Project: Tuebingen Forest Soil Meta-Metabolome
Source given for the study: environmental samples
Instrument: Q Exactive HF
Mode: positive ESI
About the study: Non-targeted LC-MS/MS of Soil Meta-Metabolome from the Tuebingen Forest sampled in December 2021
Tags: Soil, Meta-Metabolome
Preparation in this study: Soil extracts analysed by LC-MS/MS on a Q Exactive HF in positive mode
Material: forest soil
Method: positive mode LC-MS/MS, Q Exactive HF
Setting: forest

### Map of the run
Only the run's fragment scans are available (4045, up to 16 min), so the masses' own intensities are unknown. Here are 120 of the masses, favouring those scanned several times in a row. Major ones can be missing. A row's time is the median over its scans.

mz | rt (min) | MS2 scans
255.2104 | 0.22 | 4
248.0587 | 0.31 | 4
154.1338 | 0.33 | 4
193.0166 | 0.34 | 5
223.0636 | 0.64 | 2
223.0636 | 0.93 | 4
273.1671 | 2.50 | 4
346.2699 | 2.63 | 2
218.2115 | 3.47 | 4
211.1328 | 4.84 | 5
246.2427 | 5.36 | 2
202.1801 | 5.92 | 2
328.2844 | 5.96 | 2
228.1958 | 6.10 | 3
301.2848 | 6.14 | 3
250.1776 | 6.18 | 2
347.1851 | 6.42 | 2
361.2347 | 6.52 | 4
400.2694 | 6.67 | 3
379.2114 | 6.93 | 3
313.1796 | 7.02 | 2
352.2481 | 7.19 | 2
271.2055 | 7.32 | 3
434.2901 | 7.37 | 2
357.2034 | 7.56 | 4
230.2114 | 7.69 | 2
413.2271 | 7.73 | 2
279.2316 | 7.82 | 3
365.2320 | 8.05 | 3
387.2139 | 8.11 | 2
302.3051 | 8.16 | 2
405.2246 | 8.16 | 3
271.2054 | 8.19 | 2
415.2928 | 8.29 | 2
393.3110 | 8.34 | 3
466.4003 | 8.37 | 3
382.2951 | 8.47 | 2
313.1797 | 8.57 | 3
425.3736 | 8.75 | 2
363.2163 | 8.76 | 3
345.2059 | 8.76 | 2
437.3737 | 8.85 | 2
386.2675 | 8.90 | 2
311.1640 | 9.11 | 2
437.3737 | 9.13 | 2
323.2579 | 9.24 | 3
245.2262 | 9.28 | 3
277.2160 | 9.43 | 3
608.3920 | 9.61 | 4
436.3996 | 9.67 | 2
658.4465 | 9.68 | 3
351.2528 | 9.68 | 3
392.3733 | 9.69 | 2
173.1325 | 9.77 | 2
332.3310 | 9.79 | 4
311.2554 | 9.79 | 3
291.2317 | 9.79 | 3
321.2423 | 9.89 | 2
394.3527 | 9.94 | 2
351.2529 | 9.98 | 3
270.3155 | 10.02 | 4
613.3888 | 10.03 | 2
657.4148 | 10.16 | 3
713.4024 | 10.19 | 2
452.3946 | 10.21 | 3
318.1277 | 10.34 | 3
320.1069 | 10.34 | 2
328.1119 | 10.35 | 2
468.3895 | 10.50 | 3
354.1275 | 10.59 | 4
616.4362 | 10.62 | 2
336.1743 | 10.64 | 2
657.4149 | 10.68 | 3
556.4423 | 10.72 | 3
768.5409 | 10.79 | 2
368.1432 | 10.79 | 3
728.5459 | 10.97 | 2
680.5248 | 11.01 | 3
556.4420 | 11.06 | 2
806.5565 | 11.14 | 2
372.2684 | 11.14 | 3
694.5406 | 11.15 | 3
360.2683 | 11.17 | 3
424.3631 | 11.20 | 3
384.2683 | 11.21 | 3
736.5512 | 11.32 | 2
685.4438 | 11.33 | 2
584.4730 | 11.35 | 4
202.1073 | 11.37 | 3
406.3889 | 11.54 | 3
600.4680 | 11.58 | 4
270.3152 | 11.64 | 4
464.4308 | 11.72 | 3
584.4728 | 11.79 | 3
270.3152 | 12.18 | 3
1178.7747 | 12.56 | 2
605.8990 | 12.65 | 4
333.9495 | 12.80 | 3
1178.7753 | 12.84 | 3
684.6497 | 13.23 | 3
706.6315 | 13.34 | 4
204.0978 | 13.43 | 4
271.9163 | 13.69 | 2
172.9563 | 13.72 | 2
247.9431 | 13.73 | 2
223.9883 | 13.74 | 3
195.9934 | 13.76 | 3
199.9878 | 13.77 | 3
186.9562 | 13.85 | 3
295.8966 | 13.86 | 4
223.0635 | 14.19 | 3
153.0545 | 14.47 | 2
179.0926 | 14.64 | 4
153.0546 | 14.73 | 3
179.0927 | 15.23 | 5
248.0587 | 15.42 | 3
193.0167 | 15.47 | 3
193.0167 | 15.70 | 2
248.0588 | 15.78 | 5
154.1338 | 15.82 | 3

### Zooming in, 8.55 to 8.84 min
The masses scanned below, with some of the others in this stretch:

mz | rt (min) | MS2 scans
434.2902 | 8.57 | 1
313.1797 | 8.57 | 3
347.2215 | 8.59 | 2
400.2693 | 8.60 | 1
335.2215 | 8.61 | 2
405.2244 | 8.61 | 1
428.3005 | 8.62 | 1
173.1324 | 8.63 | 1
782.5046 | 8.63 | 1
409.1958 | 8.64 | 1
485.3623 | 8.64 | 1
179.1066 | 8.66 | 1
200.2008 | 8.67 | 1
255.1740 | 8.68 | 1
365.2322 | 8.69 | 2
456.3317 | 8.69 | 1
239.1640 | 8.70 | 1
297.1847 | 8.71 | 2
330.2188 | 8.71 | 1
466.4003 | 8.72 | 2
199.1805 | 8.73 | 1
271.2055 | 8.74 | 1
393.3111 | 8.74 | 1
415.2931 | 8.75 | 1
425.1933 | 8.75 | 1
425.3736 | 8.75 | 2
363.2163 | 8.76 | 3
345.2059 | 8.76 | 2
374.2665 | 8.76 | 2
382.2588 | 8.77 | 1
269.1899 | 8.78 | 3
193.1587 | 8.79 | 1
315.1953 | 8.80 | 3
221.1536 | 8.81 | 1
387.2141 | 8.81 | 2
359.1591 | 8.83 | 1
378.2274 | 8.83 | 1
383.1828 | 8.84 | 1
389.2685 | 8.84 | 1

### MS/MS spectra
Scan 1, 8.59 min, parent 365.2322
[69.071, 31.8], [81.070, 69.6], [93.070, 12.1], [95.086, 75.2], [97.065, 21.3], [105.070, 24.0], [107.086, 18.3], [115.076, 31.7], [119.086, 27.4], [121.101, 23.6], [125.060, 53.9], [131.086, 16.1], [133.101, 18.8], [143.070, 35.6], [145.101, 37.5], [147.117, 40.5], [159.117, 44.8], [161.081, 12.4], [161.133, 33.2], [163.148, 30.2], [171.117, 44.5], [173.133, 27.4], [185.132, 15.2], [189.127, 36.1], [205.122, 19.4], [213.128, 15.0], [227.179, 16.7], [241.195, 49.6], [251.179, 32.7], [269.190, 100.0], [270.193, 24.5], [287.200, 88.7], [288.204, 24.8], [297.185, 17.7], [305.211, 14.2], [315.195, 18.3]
The ion is C21H33O5+.
Annotated peaks:
m/z 69.071 C5H9+
m/z 81.070 C6H9+
m/z 93.070 C7H9+
m/z 95.086 C7H11+
m/z 97.065 C6H9O+
m/z 105.070 C8H9+
m/z 107.086 C8H11+
m/z 115.076 C6H11O2+
m/z 119.086 C9H11+
m/z 125.060 C7H9O2+
m/z 131.086 C10H11+
m/z 143.070 C7H11O3+
m/z 145.101 C11H13+
m/z 147.117 C11H15+
m/z 159.117 C12H15+
m/z 161.081 C7H13O4+
m/z 161.133 C12H17+
m/z 163.148 C12H19+
m/z 171.117 C13H15+
m/z 173.133 C13H17+
m/z 185.132 C14H17+
m/z 189.127 C13H17O+
m/z 205.122 C13H17O2+
m/z 227.179 C17H23+
m/z 241.195 C18H25+
m/z 251.179 C19H23+
m/z 269.190 C19H25O+
m/z 287.200 C19H27O2+ loss of C2H6O3
m/z 297.185 C20H25O2+
m/z 305.211 C19H29O3+ loss of C2H4O2
m/z 315.195 C20H27O3+

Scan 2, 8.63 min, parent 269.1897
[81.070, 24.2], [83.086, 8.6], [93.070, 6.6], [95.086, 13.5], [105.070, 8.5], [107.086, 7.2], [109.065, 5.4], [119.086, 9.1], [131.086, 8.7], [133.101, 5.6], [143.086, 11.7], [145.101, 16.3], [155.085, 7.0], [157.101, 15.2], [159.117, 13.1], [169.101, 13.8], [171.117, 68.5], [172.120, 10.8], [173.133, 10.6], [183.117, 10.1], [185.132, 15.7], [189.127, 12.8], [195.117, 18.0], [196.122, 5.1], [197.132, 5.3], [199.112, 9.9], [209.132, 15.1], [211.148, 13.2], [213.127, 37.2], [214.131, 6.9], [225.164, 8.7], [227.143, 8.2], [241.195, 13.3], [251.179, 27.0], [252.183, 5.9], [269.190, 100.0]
The ion is C19H25O+.
Annotated peaks:
m/z 81.070 C6H9+
m/z 83.086 C6H11+
m/z 93.070 C7H9+
m/z 95.086 C7H11+
m/z 105.070 C8H9+
m/z 107.086 C8H11+
m/z 109.065 C7H9O+
m/z 119.086 C9H11+
m/z 131.086 C10H11+
m/z 143.086 C11H11+
m/z 145.101 C11H13+
m/z 155.085 C12H11+
m/z 157.101 C12H13+
m/z 159.117 C12H15+
m/z 169.101 C13H13+
m/z 171.117 C13H15+ loss of C6H10O
m/z 173.133 C13H17+ loss of C6H8O
m/z 183.117 C14H15+ loss of C5H10O
m/z 185.132 C14H17+ loss of C5H8O
m/z 189.127 C13H17O+ loss of C6H8
m/z 195.117 C15H15+ loss of C4H10O
m/z 197.132 C15H17+ loss of C4H8O
m/z 199.112 C14H15O+ loss of C5H10
m/z 209.132 C16H17+ loss of C3H8O
m/z 211.148 C16H19+ loss of C3H6O
m/z 213.127 C15H17O+ loss of C4H8
m/z 225.164 C17H21+ loss of C2H4O
m/z 227.143 C16H19O+ loss of C3H6
m/z 241.195 C18H25+ loss of CO
m/z 251.179 C19H23+ loss of H2O
m/z 269.190 precursor

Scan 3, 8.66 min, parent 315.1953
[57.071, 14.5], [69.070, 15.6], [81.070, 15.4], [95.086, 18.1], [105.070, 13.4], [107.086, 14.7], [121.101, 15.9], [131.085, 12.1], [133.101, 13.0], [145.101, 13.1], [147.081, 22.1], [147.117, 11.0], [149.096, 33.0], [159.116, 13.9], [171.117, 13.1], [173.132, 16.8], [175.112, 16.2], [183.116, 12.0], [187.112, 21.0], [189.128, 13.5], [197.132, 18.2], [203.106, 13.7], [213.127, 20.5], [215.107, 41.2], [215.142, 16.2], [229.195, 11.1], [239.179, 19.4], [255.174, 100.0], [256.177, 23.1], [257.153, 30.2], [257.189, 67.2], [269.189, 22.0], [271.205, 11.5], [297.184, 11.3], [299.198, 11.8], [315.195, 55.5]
The ion is C20H27O3+.
Annotated peaks:
m/z 57.071 C4H9+
m/z 69.070 C5H9+
m/z 81.070 C6H9+
m/z 95.086 C7H11+
m/z 105.070 C8H9+
m/z 107.086 C8H11+
m/z 131.085 C10H11+
m/z 145.101 C11H13+
m/z 147.081 C10H11O+
m/z 147.117 C11H15+
m/z 149.096 C10H13O+
m/z 159.116 C12H15+
m/z 171.117 C13H15+
m/z 173.132 C13H17+
m/z 175.112 C12H15O+
m/z 183.116 C14H15+
m/z 187.112 C13H15O+
m/z 189.128 C13H17O+
m/z 197.132 C15H17+
m/z 203.106 C13H15O2+
m/z 213.127 C15H17O+
m/z 215.107 C14H15O2+
m/z 229.195 C17H25+ loss of C3H2O3
m/z 239.179 C18H23+ loss of C2H4O3
m/z 255.174 C18H23O+ loss of C2H4O2
m/z 257.153 C17H21O2+ loss of C3H6O
m/z 257.189 C18H25O+ loss of C2H2O2
m/z 315.195 precursor

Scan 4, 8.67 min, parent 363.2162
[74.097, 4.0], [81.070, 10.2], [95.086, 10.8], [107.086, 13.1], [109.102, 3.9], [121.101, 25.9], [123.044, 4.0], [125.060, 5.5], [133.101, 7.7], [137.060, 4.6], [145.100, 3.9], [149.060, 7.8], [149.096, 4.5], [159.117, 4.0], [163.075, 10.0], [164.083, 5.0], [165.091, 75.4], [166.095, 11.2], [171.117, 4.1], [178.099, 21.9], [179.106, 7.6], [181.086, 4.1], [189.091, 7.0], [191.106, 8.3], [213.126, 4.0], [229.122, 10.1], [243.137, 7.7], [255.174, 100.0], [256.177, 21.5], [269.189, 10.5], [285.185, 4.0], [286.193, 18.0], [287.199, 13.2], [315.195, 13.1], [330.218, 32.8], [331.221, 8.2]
Ion C21H31O5+, likely [M+H]+ of C21H30O5; structure open.
Annotated peaks:
m/z 81.070 C6H9+
m/z 95.086 C7H11+
m/z 107.086 C8H11+
m/z 123.044 C7H7O2+
m/z 125.060 C7H9O2+
m/z 137.060 C8H9O2+
m/z 149.060 C9H9O2+
m/z 149.096 C10H13O+
m/z 159.117 C12H15+
m/z 163.075 C10H11O2+
m/z 165.091 C10H13O2+
m/z 171.117 C13H15+
m/z 178.099 C11H14O2+•
m/z 179.106 C11H15O2+
m/z 181.086 C10H13O3+
m/z 189.091 C12H13O2+
m/z 191.106 C12H15O2+
m/z 229.122 C15H17O2+
m/z 243.137 C16H19O2+
m/z 255.174 C18H23O+
m/z 285.185 C19H25O2+ loss of C2H6O3
m/z 286.193 C19H26O2+•
m/z 315.195 C20H27O3+ loss of CH4O2

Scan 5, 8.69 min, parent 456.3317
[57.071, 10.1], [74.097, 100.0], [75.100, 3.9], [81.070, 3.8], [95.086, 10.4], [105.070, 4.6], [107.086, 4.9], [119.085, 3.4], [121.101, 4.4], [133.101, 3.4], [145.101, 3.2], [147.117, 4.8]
Best ion formula, uncertain: C25H46NO6+.
Annotated peaks:
m/z 57.071 C4H9+
m/z 95.086 C7H11+
m/z 105.070 C8H9+
m/z 107.086 C8H11+
m/z 147.117 C11H15+

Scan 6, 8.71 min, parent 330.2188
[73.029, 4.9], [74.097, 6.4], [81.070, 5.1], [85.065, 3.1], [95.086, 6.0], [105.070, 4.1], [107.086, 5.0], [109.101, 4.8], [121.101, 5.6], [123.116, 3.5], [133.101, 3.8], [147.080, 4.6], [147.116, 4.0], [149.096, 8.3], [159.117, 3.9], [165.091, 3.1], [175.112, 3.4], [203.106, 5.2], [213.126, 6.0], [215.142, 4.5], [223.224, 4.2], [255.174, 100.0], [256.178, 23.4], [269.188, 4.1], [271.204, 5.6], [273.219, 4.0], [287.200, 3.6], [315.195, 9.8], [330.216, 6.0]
Small ions: 107.086 C8H11+, 95.086 C7H11+, 81.070 C6H9+, 74.097 C4H12N+. Formula: undetermined. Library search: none.

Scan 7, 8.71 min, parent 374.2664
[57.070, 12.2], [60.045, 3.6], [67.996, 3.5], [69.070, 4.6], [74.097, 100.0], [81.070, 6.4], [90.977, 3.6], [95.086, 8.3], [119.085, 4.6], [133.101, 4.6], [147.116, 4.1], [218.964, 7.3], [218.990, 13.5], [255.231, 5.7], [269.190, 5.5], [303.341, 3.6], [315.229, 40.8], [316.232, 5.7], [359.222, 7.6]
The ion is C21H37NNaO3+. Another ion of the same compound would help confirm this.
Annotated peaks:
m/z 57.070 C4H9+
m/z 69.070 C5H9+
m/z 74.097 C4H12N+
m/z 81.070 C6H9+
m/z 95.086 C7H11+
m/z 119.085 C9H11+
m/z 147.116 C11H15+
m/z 269.190 C19H25O+
m/z 315.229 C19H32NaO2+ loss of C2H5NO

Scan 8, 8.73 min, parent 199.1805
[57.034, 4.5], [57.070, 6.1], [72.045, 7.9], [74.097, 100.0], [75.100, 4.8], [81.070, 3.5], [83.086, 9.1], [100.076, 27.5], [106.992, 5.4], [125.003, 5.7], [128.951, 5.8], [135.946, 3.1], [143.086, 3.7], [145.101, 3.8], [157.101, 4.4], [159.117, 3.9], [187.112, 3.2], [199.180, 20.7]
Ion C11H23N2O+, likely [M+H]+ of C11H22N2O; structure open. Class: Organic carbonic acids and derivatives.
Annotated peaks:
m/z 57.034 C3H5O+
m/z 57.070 C4H9+
m/z 72.045 C3H6NO+
m/z 74.097 C4H12N+
m/z 83.086 C6H11+
m/z 100.076 C5H10NO+ loss of C6H13N
m/z 199.180 precursor
Chance of each structure for C11H22N2O [M+H]+:
3-cyclohexyl-1,1-diethylurea, CCN(CC)C(=O)NC1CCCCC1, p=0.45
something else, p=0.55

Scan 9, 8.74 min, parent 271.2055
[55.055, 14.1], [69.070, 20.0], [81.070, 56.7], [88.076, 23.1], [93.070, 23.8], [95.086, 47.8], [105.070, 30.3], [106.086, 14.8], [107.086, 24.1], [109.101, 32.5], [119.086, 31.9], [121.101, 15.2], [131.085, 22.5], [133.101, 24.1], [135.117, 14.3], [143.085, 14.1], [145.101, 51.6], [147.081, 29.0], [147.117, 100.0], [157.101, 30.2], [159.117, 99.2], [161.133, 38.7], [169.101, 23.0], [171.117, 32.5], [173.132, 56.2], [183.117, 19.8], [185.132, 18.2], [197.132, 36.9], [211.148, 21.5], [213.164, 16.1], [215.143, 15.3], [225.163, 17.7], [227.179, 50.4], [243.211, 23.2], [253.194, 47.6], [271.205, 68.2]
The ion is C19H27O+. Class: Steroids and steroid derivatives.
Annotated peaks:
m/z 55.055 C4H7+
m/z 69.070 C5H9+
m/z 81.070 C6H9+
m/z 93.070 C7H9+
m/z 95.086 C7H11+
m/z 105.070 C8H9+
m/z 107.086 C8H11+
m/z 109.101 C8H13+
m/z 119.086 C9H11+
m/z 131.085 C10H11+
m/z 135.117 C10H15+
m/z 143.085 C11H11+
m/z 145.101 C11H13+
m/z 147.081 C10H11O+
m/z 147.117 C11H15+
m/z 157.101 C12H13+
m/z 159.117 C12H15+
m/z 161.133 C12H17+
m/z 169.101 C13H13+
m/z 171.117 C13H15+
m/z 173.132 C13H17+ loss of C6H10O
m/z 183.117 C14H15+ loss of C5H12O
m/z 185.132 C14H17+ loss of C5H10O
m/z 197.132 C15H17+ loss of C4H10O
m/z 211.148 C16H19+ loss of C3H8O
m/z 213.164 C16H21+ loss of C3H6O
m/z 215.143 C15H19O+ loss of C4H8
m/z 227.179 C17H23+ loss of C2H4O
m/z 243.211 C18H27+ loss of CO
m/z 271.205 precursor

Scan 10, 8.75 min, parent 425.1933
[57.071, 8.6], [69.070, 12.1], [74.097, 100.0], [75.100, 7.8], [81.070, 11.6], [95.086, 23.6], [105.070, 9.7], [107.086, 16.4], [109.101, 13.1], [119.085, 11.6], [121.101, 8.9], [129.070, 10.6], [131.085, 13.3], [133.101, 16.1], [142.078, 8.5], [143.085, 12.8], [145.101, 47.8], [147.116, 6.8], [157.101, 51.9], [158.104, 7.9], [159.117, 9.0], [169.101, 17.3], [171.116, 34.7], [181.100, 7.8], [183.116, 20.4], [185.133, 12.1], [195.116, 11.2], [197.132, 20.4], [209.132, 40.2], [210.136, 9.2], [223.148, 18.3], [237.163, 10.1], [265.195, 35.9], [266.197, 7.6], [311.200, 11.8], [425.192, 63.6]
Small ions: 159.117 C12H15+, 157.101 C12H13+, 145.101 C11H13+, 143.085 C11H11+, 131.085 C10H11+, 119.085 C9H11+, 109.101 C8H13+, 107.086 C8H11+, 105.070 C8H9+, 95.086 C7H11+, 81.070 C6H9+, 74.097 C4H12N+, 69.070 C5H9+. Formula: undetermined. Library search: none.

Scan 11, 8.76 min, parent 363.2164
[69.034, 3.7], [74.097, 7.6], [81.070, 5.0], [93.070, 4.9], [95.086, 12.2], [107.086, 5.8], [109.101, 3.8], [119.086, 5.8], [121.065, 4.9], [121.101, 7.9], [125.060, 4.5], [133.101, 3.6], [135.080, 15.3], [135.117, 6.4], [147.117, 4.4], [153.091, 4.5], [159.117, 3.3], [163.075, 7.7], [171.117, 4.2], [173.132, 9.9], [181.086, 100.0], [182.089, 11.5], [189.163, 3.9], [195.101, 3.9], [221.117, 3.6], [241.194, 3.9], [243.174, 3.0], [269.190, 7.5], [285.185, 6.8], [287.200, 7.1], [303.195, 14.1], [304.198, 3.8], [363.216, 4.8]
Ion C21H31O5+, likely [M+H]+ of C21H30O5; structure open.
Annotated peaks:
m/z 81.070 C6H9+
m/z 93.070 C7H9+
m/z 95.086 C7H11+
m/z 107.086 C8H11+
m/z 119.086 C9H11+
m/z 121.065 C8H9O+
m/z 125.060 C7H9O2+
m/z 135.080 C9H11O+
m/z 135.117 C10H15+
m/z 147.117 C11H15+
m/z 153.091 C9H13O2+
m/z 163.075 C10H11O2+
m/z 171.117 C13H15+
m/z 173.132 C13H17+
m/z 181.086 C10H13O3+
m/z 269.190 C19H25O+ loss of C2H6O4
m/z 285.185 C19H25O2+ loss of C2H6O3
m/z 287.200 C19H27O2+ loss of C2H4O3
m/z 303.195 C19H27O3+ loss of C2H4O2
m/z 363.216 precursor

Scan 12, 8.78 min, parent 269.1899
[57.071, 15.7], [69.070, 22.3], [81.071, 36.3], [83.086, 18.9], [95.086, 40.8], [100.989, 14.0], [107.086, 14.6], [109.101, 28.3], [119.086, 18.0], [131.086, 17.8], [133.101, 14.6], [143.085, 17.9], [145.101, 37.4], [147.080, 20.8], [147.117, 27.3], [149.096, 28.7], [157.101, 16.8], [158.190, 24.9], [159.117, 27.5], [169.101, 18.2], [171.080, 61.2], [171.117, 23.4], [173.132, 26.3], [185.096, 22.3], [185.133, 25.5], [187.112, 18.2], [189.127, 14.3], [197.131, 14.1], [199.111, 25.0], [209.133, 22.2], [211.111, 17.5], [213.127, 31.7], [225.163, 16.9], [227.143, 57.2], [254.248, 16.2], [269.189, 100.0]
The ion is C19H25O+.
Annotated peaks:
m/z 57.071 C4H9+
m/z 69.070 C5H9+
m/z 81.071 C6H9+
m/z 83.086 C6H11+
m/z 95.086 C7H11+
m/z 107.086 C8H11+
m/z 109.101 C8H13+
m/z 119.086 C9H11+
m/z 131.086 C10H11+
m/z 143.085 C11H11+
m/z 145.101 C11H13+
m/z 147.080 C10H11O+
m/z 147.117 C11H15+
m/z 149.096 C10H13O+
m/z 157.101 C12H13+
m/z 159.117 C12H15+
m/z 169.101 C13H13+
m/z 171.080 C12H11O+ loss of C7H14
m/z 171.117 C13H15+ loss of C6H10O
m/z 173.132 C13H17+ loss of C6H8O
m/z 185.096 C13H13O+ loss of C6H12
m/z 185.133 C14H17+ loss of C5H8O
m/z 187.112 C13H15O+ loss of C6H10
m/z 189.127 C13H17O+ loss of C6H8
m/z 199.111 C14H15O+ loss of C5H10
m/z 209.133 C16H17+ loss of C3H8O
m/z 213.127 C15H17O+ loss of C4H8
m/z 225.163 C17H21+ loss of C2H4O
m/z 227.143 C16H19O+ loss of C3H6
m/z 269.189 precursor

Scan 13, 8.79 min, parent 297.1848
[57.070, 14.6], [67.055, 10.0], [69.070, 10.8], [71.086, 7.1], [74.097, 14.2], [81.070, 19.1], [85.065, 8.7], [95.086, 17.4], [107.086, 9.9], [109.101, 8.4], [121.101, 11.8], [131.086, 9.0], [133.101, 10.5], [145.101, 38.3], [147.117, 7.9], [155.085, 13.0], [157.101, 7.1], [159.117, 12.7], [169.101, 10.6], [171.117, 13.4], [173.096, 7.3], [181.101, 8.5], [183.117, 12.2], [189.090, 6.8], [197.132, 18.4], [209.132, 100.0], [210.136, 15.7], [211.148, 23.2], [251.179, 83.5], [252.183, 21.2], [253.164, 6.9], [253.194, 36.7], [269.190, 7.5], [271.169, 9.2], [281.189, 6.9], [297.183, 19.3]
The ion is C20H25O2+.
Annotated peaks:
m/z 57.070 C4H9+
m/z 67.055 C5H7+
m/z 69.070 C5H9+
m/z 71.086 C5H11+
m/z 81.070 C6H9+
m/z 85.065 C5H9O+
m/z 95.086 C7H11+
m/z 107.086 C8H11+
m/z 109.101 C8H13+
m/z 131.086 C10H11+
m/z 145.101 C11H13+
m/z 147.117 C11H15+
m/z 155.085 C12H11+
m/z 157.101 C12H13+
m/z 159.117 C12H15+
m/z 169.101 C13H13+
m/z 171.117 C13H15+
m/z 173.096 C12H13O+
m/z 181.101 C14H13+
m/z 183.117 C14H15+
m/z 189.090 C12H13O2+
m/z 197.132 C15H17+
m/z 209.132 C16H17+ loss of C4H8O2
m/z 211.148 C16H19+ loss of C4H6O2
m/z 251.179 C19H23+ loss of CH2O2
m/z 269.190 C19H25O+ loss of CO
m/z 271.169 C18H23O2+ loss of C2H2
m/z 297.183 precursor

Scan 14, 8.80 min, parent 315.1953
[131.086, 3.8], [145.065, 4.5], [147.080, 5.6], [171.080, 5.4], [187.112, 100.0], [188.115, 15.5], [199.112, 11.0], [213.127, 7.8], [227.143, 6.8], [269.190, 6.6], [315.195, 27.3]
C20H26O3, seen as [M+H]+. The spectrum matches 1,4a-dimethyl-9-oxo-7-propan-2-yl-3,4,10,10a-tetrahydro-2H-phenanthrene-1-carboxylic acid, CC(C)c1ccc2c(c1)C(=O)CC1C(C)(C(=O)O)CCCC21C (MSI level 2). Class: Prenol lipids.
Annotated peaks:
m/z 131.086 C10H11+
m/z 145.065 C10H9O+
m/z 147.080 C10H11O+
m/z 171.080 C12H11O+
m/z 187.112 C13H15O+
m/z 199.112 C14H15O+
m/z 213.127 C15H17O+
m/z 227.143 C16H19O+ loss of C4H8O2
m/z 269.190 C19H25O+ loss of CH2O2
m/z 315.195 precursor

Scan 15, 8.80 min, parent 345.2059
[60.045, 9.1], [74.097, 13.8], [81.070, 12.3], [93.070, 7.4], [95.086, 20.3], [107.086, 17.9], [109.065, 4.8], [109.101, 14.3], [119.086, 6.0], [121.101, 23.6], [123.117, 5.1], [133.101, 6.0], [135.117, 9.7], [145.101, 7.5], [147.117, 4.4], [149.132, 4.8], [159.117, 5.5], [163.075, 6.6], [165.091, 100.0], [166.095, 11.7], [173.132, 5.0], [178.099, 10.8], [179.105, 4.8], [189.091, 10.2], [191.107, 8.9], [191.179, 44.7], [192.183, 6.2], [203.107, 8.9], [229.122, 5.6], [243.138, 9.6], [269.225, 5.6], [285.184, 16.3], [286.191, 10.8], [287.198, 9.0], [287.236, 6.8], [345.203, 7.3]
Ion C21H29O4+, likely [M+H]+ of C21H28O4; structure open.
Annotated peaks:
m/z 81.070 C6H9+
m/z 93.070 C7H9+
m/z 95.086 C7H11+
m/z 107.086 C8H11+
m/z 109.065 C7H9O+
m/z 109.101 C8H13+
m/z 119.086 C9H11+
m/z 123.117 C9H15+
m/z 135.117 C10H15+
m/z 145.101 C11H13+
m/z 147.117 C11H15+
m/z 149.132 C11H17+
m/z 159.117 C12H15+
m/z 163.075 C10H11O2+
m/z 165.091 C10H13O2+
m/z 178.099 C11H14O2+•
m/z 189.091 C12H13O2+
m/z 191.107 C12H15O2+
m/z 191.179 C14H23+
m/z 203.107 C13H15O2+
m/z 229.122 C15H17O2+
m/z 243.138 C16H19O2+
m/z 345.203 precursor

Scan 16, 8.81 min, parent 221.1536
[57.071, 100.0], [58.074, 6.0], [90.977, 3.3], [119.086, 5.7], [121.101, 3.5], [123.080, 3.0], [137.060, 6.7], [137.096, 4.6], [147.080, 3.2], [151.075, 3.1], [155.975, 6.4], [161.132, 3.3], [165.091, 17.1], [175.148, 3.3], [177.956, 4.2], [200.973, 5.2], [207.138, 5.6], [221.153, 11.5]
[M+H]+ of C14H20O2; best candidate, uncertain: 2,6-Di-tert-butyl-1,4-benzoquinone, CC(C)(C)C1=CC(=O)C=C(C(C)(C)C)C1=O.
Annotated peaks:
m/z 57.071 C4H9+
m/z 119.086 C9H11+
m/z 137.060 C8H9O2+ loss of C6H12
m/z 137.096 C9H13O+ loss of C5H8O
m/z 165.091 C10H13O2+ loss of C4H8
m/z 207.138 C13H19O2+ loss of CH2
m/z 221.153 precursor
Chance of each structure for C14H20O2 [M+H]+:
2,6-Di-tert-butyl-1,4-benzoquinone, CC(C)(C)C1=CC(=O)C=C(C(C)(C)C)C1=O, p=0.59
CC(C)(C)C1=CC(=O)C(C(C)(C)C)=CC1=O, p=0.13
3,5-Di-tert-butyl-o-benzoquinone, CC(C)(C)C1=CC(=O)C(=O)C(C(C)(C)C)=C1, p=0.05
something else, p=0.23

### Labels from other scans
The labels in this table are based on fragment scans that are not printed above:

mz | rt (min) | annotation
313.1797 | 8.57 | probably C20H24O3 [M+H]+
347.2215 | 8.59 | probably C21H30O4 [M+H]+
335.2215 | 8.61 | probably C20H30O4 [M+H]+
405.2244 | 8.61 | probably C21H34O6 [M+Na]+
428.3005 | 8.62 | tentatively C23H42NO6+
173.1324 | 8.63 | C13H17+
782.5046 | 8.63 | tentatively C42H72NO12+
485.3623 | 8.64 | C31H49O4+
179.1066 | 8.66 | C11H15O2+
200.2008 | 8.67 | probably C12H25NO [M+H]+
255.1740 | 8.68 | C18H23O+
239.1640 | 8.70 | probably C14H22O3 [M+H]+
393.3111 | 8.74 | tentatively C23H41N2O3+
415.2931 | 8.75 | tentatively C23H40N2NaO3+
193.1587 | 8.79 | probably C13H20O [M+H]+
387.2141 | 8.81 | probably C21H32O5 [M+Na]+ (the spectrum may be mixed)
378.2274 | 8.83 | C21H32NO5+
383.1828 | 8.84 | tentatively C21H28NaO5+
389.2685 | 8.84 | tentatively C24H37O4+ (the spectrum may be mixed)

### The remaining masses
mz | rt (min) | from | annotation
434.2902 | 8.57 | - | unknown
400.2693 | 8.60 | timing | probably [M+NH4]+ of the molecule that gives 405.2244 (C21H34O6)
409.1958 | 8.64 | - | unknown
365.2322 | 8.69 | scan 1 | C21H33O5+
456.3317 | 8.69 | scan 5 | tentatively C25H46NO6+
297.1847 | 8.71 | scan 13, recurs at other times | C20H25O2+ (perhaps background, or a peak's tail)
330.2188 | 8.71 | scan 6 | unknown
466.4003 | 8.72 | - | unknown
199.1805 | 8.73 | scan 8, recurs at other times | probably C11H22N2O [M+H]+ (perhaps background, or a peak's tail)
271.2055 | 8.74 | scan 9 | C19H27O+
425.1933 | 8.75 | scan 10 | unknown
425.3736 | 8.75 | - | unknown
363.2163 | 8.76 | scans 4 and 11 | probably C21H30O5 [M+H]+
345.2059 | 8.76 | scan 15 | probably C21H28O4 [M+H]+
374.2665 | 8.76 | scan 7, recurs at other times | probably C21H37NNaO3+ (perhaps background, or a peak's tail)
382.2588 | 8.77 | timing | probably [M+NH4]+ of the molecule that gives 387.2141 (C21H32O5)
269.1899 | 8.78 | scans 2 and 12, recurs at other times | C19H25O+ (perhaps background, or a peak's tail)
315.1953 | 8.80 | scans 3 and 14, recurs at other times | putatively 1,4a-dimethyl-9-oxo-7-propan-2-yl-3,4,10,10a-tetrahydro-2H-phenanthrene-1-carboxylic acid, C20H26O3 [M+H]+ (perhaps background, or a peak's tail)
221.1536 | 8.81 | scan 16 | tentatively 2,6-Di-tert-butyl-1,4-benzoquinone, C14H20O2 [M+H]+, usually a lab contaminant
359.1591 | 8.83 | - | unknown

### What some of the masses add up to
- At 8.61 min, 2 masses probably come from one molecule, C21H34O6: 405.2244 [M+Na]+ and 400.2693 [M+NH4]+.
- At 8.81 min, 2 masses probably come from one molecule, C21H32O5: 387.2141 [M+Na]+ and 382.2588 [M+NH4]+.